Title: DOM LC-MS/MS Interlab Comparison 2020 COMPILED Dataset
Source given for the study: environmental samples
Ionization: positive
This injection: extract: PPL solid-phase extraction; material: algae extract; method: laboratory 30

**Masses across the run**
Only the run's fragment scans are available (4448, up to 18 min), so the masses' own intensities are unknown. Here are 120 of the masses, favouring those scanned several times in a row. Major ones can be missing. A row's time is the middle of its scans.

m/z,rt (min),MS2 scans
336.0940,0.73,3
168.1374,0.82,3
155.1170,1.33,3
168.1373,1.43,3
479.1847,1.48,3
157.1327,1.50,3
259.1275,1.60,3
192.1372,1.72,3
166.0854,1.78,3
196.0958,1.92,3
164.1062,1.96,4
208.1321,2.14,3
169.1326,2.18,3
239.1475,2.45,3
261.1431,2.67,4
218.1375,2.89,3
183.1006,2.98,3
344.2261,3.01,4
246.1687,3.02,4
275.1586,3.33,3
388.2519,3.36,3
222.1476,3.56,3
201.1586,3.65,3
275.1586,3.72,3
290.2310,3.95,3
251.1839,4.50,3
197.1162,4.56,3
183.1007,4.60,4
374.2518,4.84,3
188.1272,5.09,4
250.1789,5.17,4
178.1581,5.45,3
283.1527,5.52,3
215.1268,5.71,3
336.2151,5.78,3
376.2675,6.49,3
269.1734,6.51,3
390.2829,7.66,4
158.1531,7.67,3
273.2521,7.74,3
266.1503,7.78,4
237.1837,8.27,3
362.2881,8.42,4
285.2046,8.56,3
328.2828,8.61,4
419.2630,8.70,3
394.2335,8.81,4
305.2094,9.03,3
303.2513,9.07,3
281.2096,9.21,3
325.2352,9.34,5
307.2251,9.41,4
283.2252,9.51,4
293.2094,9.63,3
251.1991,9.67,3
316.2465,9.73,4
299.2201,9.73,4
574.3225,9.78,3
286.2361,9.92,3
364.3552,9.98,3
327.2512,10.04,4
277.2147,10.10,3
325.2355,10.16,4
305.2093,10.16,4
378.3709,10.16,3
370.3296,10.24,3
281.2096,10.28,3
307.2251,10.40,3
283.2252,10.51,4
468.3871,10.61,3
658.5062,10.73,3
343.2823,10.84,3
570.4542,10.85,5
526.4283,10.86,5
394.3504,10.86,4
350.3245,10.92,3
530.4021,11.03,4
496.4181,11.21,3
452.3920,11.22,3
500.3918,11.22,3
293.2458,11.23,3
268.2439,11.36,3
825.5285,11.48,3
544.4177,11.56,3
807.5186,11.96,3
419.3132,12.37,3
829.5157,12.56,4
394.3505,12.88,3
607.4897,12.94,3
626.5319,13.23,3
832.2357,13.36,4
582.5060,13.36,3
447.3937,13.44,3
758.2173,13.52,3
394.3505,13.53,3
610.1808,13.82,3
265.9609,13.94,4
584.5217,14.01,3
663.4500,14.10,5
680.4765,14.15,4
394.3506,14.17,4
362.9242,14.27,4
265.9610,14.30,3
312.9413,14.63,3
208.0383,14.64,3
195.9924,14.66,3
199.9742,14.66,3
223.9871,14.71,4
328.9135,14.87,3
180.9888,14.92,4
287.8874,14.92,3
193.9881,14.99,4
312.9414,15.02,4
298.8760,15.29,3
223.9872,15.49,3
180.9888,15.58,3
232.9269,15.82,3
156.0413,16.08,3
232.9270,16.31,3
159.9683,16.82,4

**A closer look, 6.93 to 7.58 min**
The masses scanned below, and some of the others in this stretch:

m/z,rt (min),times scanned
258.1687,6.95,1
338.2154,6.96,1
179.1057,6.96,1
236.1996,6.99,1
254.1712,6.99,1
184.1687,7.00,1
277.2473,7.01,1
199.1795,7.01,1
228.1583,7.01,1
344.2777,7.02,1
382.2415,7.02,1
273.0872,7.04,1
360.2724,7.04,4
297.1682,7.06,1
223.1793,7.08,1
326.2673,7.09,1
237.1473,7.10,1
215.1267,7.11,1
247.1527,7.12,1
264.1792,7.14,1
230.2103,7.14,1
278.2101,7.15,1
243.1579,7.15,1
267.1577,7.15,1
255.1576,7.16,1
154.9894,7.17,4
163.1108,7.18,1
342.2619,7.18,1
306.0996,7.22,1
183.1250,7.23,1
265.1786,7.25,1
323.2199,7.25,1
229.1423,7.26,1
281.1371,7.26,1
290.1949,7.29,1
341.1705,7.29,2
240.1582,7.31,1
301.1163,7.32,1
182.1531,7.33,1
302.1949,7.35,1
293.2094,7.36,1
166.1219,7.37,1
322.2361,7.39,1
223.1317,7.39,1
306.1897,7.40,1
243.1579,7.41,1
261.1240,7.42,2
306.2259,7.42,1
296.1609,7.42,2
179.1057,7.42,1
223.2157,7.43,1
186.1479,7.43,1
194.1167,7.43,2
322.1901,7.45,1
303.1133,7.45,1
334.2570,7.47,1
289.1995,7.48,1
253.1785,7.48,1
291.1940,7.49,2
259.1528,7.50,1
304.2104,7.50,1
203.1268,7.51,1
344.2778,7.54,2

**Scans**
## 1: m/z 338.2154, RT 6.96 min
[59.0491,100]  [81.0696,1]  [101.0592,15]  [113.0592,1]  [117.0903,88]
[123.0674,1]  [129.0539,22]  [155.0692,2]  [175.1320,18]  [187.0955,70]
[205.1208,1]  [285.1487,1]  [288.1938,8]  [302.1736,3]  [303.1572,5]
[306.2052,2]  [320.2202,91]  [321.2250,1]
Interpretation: Fragments with one fitting formula: 129.0539 C6H9O3+, 117.0903 C6H13O2+, 101.0592 C5H9O2+, 59.0491 C3H7O+.

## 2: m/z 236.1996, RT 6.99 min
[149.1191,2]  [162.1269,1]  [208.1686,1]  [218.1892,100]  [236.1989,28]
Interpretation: Likely formula C15H25NO ([M+H]+, ion C15H26NO+). (p = 0.90).
Assigned peaks:
- 218.1892: C15H24N+
- 236.1989: precursor

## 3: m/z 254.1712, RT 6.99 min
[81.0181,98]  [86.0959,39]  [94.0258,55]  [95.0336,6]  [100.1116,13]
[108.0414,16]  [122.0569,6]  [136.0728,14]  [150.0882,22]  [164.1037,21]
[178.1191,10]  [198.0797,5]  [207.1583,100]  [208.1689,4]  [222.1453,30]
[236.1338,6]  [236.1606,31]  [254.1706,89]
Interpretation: Tentative composition C12H25NNaO3+. (p = 0.51).
Assigned peaks:
- 86.0959: C5H12N+
- 94.0258: C3H5NNaO+
- 100.1116: C6H14N+
- 108.0414: C4H7NNaO+
- 122.0569: C5H9NNaO+
- 136.0728: C6H11NNaO+
- 150.0882: C7H13NNaO+
- 164.1037: C8H15NNaO+
- 178.1191: C9H17NNaO+
- 222.1453: C11H21NNaO2+
- 236.1606: C12H23NNaO2+
- 254.1706: precursor

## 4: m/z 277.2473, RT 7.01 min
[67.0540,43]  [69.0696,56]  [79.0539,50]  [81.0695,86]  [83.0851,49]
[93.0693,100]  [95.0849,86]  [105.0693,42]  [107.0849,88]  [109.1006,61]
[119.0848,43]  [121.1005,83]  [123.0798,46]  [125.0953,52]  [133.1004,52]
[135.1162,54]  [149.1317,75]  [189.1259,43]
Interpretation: Fragments with one fitting formula: 69.0696 C5H9+, 67.0540 C5H7+. Ranked ion formulas (unconfirmed): C14H33N2O3+, score 0.36.

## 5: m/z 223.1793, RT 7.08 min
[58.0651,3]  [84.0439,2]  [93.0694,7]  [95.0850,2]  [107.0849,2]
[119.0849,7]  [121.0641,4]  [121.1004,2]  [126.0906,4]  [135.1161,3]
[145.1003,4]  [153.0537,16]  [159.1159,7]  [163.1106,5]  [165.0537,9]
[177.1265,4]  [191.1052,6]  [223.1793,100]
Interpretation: Fragments with one fitting formula: 163.1106 C11H15O+, 135.1161 C10H15+, 126.0906 C7H12NO+, 121.1004 C9H13+, 121.0641 C8H9O+, 119.0849 C9H11+, 107.0849 C8H11+, 95.0850 C7H11+, 93.0694 C7H9+, 84.0439 C4H6NO+, 58.0651 C3H8N+.

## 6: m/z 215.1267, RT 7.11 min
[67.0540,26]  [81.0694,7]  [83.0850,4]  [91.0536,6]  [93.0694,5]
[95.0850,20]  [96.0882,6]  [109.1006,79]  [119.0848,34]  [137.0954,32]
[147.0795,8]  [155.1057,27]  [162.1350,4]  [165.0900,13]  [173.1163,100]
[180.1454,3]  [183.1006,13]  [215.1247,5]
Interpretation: Likely formula C11H18O4 ([M+H]+, ion C11H19O4+). (p = 0.87).
Assigned peaks:
- 67.0540: C5H7+
- 81.0694: C6H9+
- 83.0850: C6H11+
- 91.0536: C7H7+
- 93.0694: C7H9+
- 95.0850: C7H11+
- 109.1006: C8H13+
- 119.0848: C9H11+
- 137.0954: C9H13O+
- 147.0795: C10H11O+
- 155.1057: C9H15O2+
- 165.0900: C10H13O2+
- 173.1163: C9H17O3+
- 183.1006: C10H15O3+
- 215.1247: precursor

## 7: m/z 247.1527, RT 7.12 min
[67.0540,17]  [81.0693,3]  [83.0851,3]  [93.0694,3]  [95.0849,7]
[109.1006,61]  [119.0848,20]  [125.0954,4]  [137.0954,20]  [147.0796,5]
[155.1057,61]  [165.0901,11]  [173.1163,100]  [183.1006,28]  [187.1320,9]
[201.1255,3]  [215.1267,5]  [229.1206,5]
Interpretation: Tentatively dimethyl 2-hydroxydecanedioate, COC(=O)CCCCCCCC(O)C(=O)OC or a related isomer (C12H22O5, [M+H]+). (p = 0.51).
Possible structures for C12H22O5 [M+H]+ (probability):
- dimethyl 2-hydroxydecanedioate, COC(=O)CCCCCCCC(O)C(=O)OC (19%)
- other (81%)
Assigned peaks:
- 67.0540: C5H7+
- 95.0849: C7H11+
- 109.1006: C8H13+
- 119.0848: C9H11+
- 125.0954: C8H13O+
- 137.0954: C9H13O+
- 147.0796: C10H11O+
- 155.1057: C9H15O2+
- 165.0901: C10H13O2+
- 173.1163: C9H17O3+
- 183.1006: C10H15O3+
- 187.1320: C10H19O3+
- 215.1267: C11H19O4+

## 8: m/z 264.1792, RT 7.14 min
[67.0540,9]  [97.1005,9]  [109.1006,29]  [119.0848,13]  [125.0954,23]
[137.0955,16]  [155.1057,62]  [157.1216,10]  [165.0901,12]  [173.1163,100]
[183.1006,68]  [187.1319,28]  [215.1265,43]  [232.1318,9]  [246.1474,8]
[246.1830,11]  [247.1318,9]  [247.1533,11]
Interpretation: Comes out with scan 7, and the two masses fit one molecule, C12H22O5, as [M+H]+ there and [M+NH4]+ here. Tentatively dimethyl 2-hydroxydecanedioate, COC(=O)CCCCCCCC(O)C(=O)OC or a related isomer (C12H22O5, [M+NH4]+). (p = 0.52).
Possible structures for C12H22O5 [M+NH4]+ (probability):
- dimethyl 2-hydroxydecanedioate, COC(=O)CCCCCCCC(O)C(=O)OC (43%)
- dimethyl 2-methoxynonanedioate, COC(=O)CCCCCCC(OC)C(=O)OC (4%)
- other (53%)
Assigned peaks:
- 67.0540: C5H7+
- 97.1005: C7H13+
- 109.1006: C8H13+
- 119.0848: C9H11+
- 125.0954: C8H13O+
- 137.0955: C9H13O+
- 155.1057: C9H15O2+
- 157.1216: C9H17O2+
- 165.0901: C10H13O2+
- 173.1163: C9H17O3+
- 183.1006: C10H15O3+
- 187.1319: C10H19O3+
- 215.1265: C11H19O4+
- 247.1533: C12H23O5+

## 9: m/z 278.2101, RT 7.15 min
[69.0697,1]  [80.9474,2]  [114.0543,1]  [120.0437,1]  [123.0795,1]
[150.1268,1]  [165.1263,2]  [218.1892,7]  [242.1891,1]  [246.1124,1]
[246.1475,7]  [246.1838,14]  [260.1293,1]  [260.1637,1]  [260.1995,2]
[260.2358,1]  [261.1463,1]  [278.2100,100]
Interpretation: Likely formula C17H27NO2 ([M+H]+, ion C17H28NO2+). (p = 0.70).
Assigned peaks:
- 69.0697: C5H9+
- 114.0543: C5H8NO2+
- 120.0437: C7H6NO+
- 123.0795: C8H11O+
- 150.1268: C10H16N+
- 165.1263: C11H17O+
- 218.1892: C15H24N+
- 242.1891: C17H24N+
- 246.1838: C16H24NO+
- 260.1995: C17H26NO+
- 278.2100: precursor

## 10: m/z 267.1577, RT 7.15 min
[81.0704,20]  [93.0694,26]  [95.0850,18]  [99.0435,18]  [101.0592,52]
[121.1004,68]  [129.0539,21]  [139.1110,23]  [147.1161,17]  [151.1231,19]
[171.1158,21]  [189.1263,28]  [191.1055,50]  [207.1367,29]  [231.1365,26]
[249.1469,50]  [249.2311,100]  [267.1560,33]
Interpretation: Ion formula C15H23O4+; adduct and structure open. (p = 1.00).
Assigned peaks:
- 93.0694: C7H9+
- 95.0850: C7H11+
- 99.0435: C5H7O2+
- 101.0592: C5H9O2+
- 121.1004: C9H13+
- 129.0539: C6H9O3+
- 139.1110: C9H15O+
- 147.1161: C11H15+
- 171.1158: C13H15+
- 189.1263: C13H17O+
- 191.1055: C12H15O2+
- 207.1367: C13H19O2+
- 231.1365: C15H19O2+
- 249.1469: C15H21O3+
- 267.1560: precursor

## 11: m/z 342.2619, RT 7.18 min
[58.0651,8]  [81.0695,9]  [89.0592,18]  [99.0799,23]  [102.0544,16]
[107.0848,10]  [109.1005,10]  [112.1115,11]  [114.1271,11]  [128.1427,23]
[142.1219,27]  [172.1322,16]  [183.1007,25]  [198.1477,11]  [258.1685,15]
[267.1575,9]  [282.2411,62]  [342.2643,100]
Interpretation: Neutral losses: C2H4O2 to 282.2411. Ranked ion formulas (unconfirmed): C19H36NO4+, score 0.88. If C19H36NO4+: assigned product ions: 282.2411 C17H32NO2+, 258.1685 C13H24NO4+, 198.1477 C11H20NO2+, 183.1007 C10H15O3+, 172.1322 C9H18NO2+, 142.1219 C8H16NO+, 128.1427 C8H18N+, 114.1271 C7H16N+, 112.1115 C7H14N+, 109.1005 C8H13+, 107.0848 C8H11+, 102.0544 C4H8NO2+, 99.0799 C6H11O+, 81.0695 C6H9+, 58.0651 C3H8N+.

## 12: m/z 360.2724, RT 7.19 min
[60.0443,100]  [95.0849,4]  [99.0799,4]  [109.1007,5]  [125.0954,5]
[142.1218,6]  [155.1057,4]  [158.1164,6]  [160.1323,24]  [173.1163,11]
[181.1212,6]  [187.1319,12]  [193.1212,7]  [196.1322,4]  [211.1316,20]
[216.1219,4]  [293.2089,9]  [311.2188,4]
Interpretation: Likely formula C19H37NO5 ([M+H]+, ion C19H38NO5+). (p = 0.77).
Assigned peaks:
- 60.0443: C2H6NO+
- 99.0799: C6H11O+
- 109.1007: C8H13+
- 125.0954: C8H13O+
- 142.1218: C8H16NO+
- 155.1057: C9H15O2+
- 158.1164: C8H16NO2+
- 160.1323: C8H18NO2+
- 173.1163: C9H17O3+
- 181.1212: C11H17O2+
- 187.1319: C10H19O3+
- 193.1212: C12H17O2+
- 216.1219: C10H18NO4+
- 293.2089: C18H29O3+

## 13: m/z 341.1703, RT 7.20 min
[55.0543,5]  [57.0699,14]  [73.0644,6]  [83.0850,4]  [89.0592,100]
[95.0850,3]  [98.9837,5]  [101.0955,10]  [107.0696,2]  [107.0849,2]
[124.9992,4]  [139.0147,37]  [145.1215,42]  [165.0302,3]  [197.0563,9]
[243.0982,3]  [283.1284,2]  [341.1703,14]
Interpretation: Tentative composition C14H30O7P+. (p = 0.75).
Assigned peaks:
- 55.0543: C4H7+
- 57.0699: C4H9+
- 73.0644: C4H9O+
- 89.0592: C4H9O2+
- 98.9837: H4O4P+
- 101.0955: C6H13O+
- 139.0147: C3H8O4P+
- 145.1215: C8H17O2+
- 197.0563: C6H14O5P+
- 341.1703: precursor

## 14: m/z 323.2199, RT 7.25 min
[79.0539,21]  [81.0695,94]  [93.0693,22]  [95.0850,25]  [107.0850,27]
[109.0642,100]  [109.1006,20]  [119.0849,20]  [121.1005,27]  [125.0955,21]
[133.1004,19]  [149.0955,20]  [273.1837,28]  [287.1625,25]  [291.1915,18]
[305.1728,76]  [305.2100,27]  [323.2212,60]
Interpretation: Neutral losses: H2O to 305.2100. Fragments with one fitting formula: 149.0955 C10H13O+, 133.1004 C10H13+, 125.0955 C8H13O+, 121.1005 C9H13+, 119.0849 C9H11+, 109.1006 C8H13+, 109.0642 C7H9O+, 107.0850 C8H11+, 95.0850 C7H11+, 93.0693 C7H9+, 81.0695 C6H9+, 79.0539 C6H7+.

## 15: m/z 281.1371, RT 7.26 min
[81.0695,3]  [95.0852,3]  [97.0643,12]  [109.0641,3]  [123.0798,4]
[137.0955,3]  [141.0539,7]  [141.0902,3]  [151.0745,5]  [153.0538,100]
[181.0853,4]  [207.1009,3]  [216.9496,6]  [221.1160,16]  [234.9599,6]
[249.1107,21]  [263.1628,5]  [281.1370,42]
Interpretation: Likely formula C15H20O5 ([M+H]+, ion C15H21O5+). (p = 0.84).
Assigned peaks:
- 97.0643: C6H9O+
- 141.0539: C7H9O3+
- 151.0745: C9H11O2+
- 153.0538: C8H9O3+
- 181.0853: C10H13O3+
- 221.1160: C13H17O3+
- 249.1107: C14H17O4+
- 281.1370: precursor

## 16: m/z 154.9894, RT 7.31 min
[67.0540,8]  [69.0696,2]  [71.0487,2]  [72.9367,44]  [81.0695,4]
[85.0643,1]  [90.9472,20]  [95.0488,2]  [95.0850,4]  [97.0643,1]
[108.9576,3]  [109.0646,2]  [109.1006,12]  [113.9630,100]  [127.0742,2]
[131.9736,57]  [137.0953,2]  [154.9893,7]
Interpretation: Reads as inorganic or metal-containing ion. (p = 0.80)

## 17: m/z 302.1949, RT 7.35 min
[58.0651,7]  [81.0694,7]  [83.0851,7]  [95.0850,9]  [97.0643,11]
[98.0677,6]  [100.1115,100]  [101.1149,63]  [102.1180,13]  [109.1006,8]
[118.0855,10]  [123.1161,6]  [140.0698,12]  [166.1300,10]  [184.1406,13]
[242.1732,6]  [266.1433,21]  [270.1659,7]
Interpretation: Tentative composition C15H28NO5+. (p = 0.65).
Assigned peaks:
- 58.0651: C3H8N+
- 81.0694: C6H9+
- 83.0851: C6H11+
- 95.0850: C7H11+
- 97.0643: C6H9O+
- 100.1115: C6H14N+
- 109.1006: C8H13+
- 118.0855: C5H12NO2+
- 123.1161: C9H15+
- 140.0698: C7H10NO2+
- 242.1732: C13H24NO3+

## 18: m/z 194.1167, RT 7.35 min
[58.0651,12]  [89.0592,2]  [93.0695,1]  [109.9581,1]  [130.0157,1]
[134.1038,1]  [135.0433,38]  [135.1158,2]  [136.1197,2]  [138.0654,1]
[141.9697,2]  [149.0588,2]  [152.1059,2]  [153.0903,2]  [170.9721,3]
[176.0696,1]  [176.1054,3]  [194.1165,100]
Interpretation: Likely formula C11H15NO2 ([M+H]+, ion C11H16NO2+). (p = 0.85).
Assigned peaks:
- 58.0651: C3H8N+
- 135.0433: C8H7O2+
- 135.1158: C10H15+
- 149.0588: C9H9O2+
- 152.1059: C9H14NO+
- 153.0903: C9H13O2+
- 176.1054: C11H14NO+
- 194.1165: precursor

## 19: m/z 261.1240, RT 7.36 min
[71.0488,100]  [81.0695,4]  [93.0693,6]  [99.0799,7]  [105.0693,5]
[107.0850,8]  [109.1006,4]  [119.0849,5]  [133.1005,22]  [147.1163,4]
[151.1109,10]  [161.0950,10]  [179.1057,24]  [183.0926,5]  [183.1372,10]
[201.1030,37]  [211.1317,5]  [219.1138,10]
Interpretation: Neutral losses: C2H4O2 to 201.1030. Fragments with one fitting formula: 151.1109 C10H15O+, 133.1005 C10H13+, 119.0849 C9H11+, 107.0850 C8H11+, 105.0693 C8H9+, 99.0799 C6H11O+, 93.0693 C7H9+, 71.0488 C4H7O+. Ranked ion formulas (unconfirmed): C12H22O4P+, score 0.25.

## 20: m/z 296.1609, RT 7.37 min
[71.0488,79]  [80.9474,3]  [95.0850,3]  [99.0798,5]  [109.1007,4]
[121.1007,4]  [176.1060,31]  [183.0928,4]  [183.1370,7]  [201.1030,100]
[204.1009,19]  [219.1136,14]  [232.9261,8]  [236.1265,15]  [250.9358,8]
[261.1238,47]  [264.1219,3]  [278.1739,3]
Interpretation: Tentative composition C13H27ClNO4+. This ion alone may not settle the call. (p = 0.60).
Assigned peaks:
- 71.0488: C4H7O+
- 99.0798: C6H11O+
- 109.1007: C8H13+
- 183.1370: C11H19O2+
- 201.1030: C11H18ClO+
- 219.1136: C11H20ClO2+
- 261.1238: C13H22ClO3+

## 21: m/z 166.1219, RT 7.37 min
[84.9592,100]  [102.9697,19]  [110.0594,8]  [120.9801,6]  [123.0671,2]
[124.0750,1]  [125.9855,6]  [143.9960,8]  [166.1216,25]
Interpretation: Tentative composition C10H16NO+. Some main peaks are unassigned, so the spectrum may be mixed.

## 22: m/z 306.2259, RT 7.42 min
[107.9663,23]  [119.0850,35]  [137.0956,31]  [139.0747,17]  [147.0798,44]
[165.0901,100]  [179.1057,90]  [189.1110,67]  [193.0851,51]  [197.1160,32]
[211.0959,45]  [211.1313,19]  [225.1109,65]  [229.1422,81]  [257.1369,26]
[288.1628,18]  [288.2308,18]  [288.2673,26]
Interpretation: Tentative composition C15H32NO5+. This ion alone may not settle the call. (p = 0.77).
Assigned peaks:
- 119.0850: C9H11+
- 137.0956: C9H13O+
- 139.0747: C8H11O2+
- 147.0798: C10H11O+
- 165.0901: C10H13O2+
- 189.1110: C9H17O4+
- 211.1313: C12H19O3+
- 229.1422: C12H21O4+

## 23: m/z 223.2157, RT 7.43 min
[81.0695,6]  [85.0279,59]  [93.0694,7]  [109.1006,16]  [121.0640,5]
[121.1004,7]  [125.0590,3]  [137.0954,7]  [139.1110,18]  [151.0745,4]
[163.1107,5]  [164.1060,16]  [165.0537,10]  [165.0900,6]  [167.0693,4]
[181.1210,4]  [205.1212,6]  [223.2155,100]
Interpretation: Ion formula C14H27N2+; adduct and structure open. This scan alone may not settle the call.

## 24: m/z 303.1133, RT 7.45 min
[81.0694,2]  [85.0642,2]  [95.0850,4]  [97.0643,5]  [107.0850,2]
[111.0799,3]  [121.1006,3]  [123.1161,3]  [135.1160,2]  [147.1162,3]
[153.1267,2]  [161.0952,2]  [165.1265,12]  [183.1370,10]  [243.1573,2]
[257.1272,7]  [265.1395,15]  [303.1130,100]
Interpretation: Fragments with one fitting formula: 165.1265 C11H17O+, 147.1162 C11H15+, 135.1160 C10H15+, 123.1161 C9H15+, 121.1006 C9H13+, 111.0799 C7H11O+, 107.0850 C8H11+, 97.0643 C6H9O+, 95.0850 C7H11+, 85.0642 C5H9O+, 81.0694 C6H9+.

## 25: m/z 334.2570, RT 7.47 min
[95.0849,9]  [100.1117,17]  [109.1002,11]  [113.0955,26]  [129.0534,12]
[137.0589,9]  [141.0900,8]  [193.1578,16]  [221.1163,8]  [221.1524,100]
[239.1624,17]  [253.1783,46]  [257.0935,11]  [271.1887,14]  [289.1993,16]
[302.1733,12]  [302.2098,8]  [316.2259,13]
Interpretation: Likely formula C17H32O5 ([M+NH4]+, ion C17H36NO5+). (p = 0.88).
Assigned peaks:
- 95.0849: C7H11+
- 109.1002: C8H13+
- 113.0955: C7H13O+
- 129.0534: C6H9O3+
- 137.0589: C8H9O2+
- 141.0900: C8H13O2+
- 221.1524: C14H21O2+
- 239.1624: C14H23O3+
- 253.1783: C15H25O3+
- 271.1887: C15H27O4+
- 289.1993: C15H29O5+

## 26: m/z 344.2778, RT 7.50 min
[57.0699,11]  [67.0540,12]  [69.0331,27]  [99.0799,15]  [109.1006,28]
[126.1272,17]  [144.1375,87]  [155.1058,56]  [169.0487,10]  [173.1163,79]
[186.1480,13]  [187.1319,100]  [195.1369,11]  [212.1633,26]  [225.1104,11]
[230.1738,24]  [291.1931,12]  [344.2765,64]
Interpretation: Tentative composition C19H38NO4+. (p = 0.61).
Assigned peaks:
- 57.0699: C4H9+
- 67.0540: C5H7+
- 69.0331: C4H5O+
- 99.0799: C6H11O+
- 109.1006: C8H13+
- 126.1272: C8H16N+
- 144.1375: C8H18NO+
- 155.1058: C9H15O2+
- 173.1163: C9H17O3+
- 186.1480: C10H20NO2+
- 187.1319: C10H19O3+
- 212.1633: C12H22NO2+
- 230.1738: C12H24NO3+
- 344.2765: precursor

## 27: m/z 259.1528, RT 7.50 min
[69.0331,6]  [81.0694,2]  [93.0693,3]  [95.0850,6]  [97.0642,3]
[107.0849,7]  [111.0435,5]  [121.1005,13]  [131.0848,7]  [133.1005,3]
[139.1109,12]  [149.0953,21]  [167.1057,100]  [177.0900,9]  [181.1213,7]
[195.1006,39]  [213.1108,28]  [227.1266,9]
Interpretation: Tentatively dimethyl 4-oxoundecanedioate, COC(=O)CCCCCCC(=O)CCC(=O)OC or a related isomer (C13H22O5, [M+H]+). (p = 0.51).
Assigned peaks:
- 69.0331: C4H5O+
- 95.0850: C7H11+
- 107.0849: C8H11+
- 111.0435: C6H7O2+
- 121.1005: C9H13+
- 131.0848: C10H11+
- 139.1109: C9H15O+
- 149.0953: C10H13O+
- 167.1057: C10H15O2+
- 177.0900: C11H13O2+
- 181.1213: C11H17O2+
- 195.1006: C11H15O3+
- 213.1108: C11H17O4+
- 227.1266: C12H19O4+

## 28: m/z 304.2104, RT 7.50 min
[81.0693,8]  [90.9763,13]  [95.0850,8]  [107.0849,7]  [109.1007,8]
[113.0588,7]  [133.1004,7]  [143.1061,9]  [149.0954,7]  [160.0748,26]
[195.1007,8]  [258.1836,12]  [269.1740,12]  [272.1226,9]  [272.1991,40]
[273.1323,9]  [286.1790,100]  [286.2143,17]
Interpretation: Ion formula C15H30NO5+; adduct and structure open. This scan alone may not settle the call.

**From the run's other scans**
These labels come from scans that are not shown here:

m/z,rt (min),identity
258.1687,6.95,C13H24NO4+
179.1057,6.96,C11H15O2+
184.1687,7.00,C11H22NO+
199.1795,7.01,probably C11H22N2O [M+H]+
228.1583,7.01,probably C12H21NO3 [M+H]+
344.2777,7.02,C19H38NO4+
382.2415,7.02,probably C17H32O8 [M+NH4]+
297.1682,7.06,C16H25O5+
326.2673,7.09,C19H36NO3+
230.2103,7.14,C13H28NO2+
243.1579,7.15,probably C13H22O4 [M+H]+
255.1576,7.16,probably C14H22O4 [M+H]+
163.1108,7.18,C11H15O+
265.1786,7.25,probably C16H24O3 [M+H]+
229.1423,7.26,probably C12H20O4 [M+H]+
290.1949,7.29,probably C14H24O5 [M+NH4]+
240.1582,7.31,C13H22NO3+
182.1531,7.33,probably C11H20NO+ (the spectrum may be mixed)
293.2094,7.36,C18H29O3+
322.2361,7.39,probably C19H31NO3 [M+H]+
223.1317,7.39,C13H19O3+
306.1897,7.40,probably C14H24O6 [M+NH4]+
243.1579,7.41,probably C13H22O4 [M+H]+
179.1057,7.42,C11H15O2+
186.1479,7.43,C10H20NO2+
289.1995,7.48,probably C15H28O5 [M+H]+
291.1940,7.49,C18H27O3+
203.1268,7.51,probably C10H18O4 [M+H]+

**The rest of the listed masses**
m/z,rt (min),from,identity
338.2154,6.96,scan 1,unknown
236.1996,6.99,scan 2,probably C15H25NO [M+H]+
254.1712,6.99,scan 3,tentatively C12H25NNaO3+
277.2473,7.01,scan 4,unknown
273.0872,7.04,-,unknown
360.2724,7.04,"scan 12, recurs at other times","probably C19H37NO5 [M+H]+ (perhaps background, or a peak's tail)"
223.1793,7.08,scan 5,unknown
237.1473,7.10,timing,probably [M+H-H2O]+ of the molecule that gives 255.1576 (C14H22O4)
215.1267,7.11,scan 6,probably C11H18O4 [M+H]+
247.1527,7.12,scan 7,"tentatively dimethyl 2-hydroxydecanedioate or an isomer, C12H22O5 [M+H]+"
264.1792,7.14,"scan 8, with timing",probably [M+NH4]+ of the molecule that gives 247.1527 (tentatively dimethyl 2-hydroxydecanedioate or an isomer)
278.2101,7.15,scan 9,probably C17H27NO2 [M+H]+
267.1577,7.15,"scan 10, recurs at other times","C15H23O4+ (perhaps background, or a peak's tail)"
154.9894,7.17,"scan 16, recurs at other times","probably an inorganic or metal-containing ion (perhaps background, or a peak's tail)"
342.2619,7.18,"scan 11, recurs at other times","unknown (perhaps background, or a peak's tail)"
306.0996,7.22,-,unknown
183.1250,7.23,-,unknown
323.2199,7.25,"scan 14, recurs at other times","unknown (perhaps background, or a peak's tail)"
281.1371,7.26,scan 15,probably C15H20O5 [M+H]+
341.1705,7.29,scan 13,tentatively C14H30O7P+
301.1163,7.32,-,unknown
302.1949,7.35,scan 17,tentatively C15H28NO5+
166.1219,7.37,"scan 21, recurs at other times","tentatively C10H16NO+ (the spectrum may be mixed) (perhaps background, or a peak's tail)"
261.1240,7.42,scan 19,unknown
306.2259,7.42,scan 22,tentatively C15H32NO5+
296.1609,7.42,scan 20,tentatively C13H27ClNO4+
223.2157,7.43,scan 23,probably C14H27N2+
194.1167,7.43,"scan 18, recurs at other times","probably C11H15NO2 [M+H]+ (perhaps background, or a peak's tail)"
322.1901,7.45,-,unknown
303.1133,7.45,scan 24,unknown
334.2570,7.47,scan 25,probably C17H32O5 [M+NH4]+
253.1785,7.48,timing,probably [M+H-2H2O]+ of the molecule that gives 289.1995 (C15H28O5)
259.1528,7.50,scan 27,"tentatively dimethyl 4-oxoundecanedioate or an isomer, C13H22O5 [M+H]+"
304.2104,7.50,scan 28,probably C15H30NO5+
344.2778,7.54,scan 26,tentatively C19H38NO4+

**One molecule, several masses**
- At 7.12 min, 2 masses probably come from one molecule, tentatively dimethyl 2-hydroxydecanedioate or an isomer (C12H22O5): 247.1527 [M+H]+ and 264.1792 [M+NH4]+.
- At 7.16 min, 2 masses probably come from one molecule, C14H22O4: 255.1576 [M+H]+ and 237.1473 [M+H-H2O]+.
- At 7.48 min, 2 masses probably come from one molecule, C15H28O5: 289.1995 [M+H]+ and 253.1785 [M+H-2H2O]+.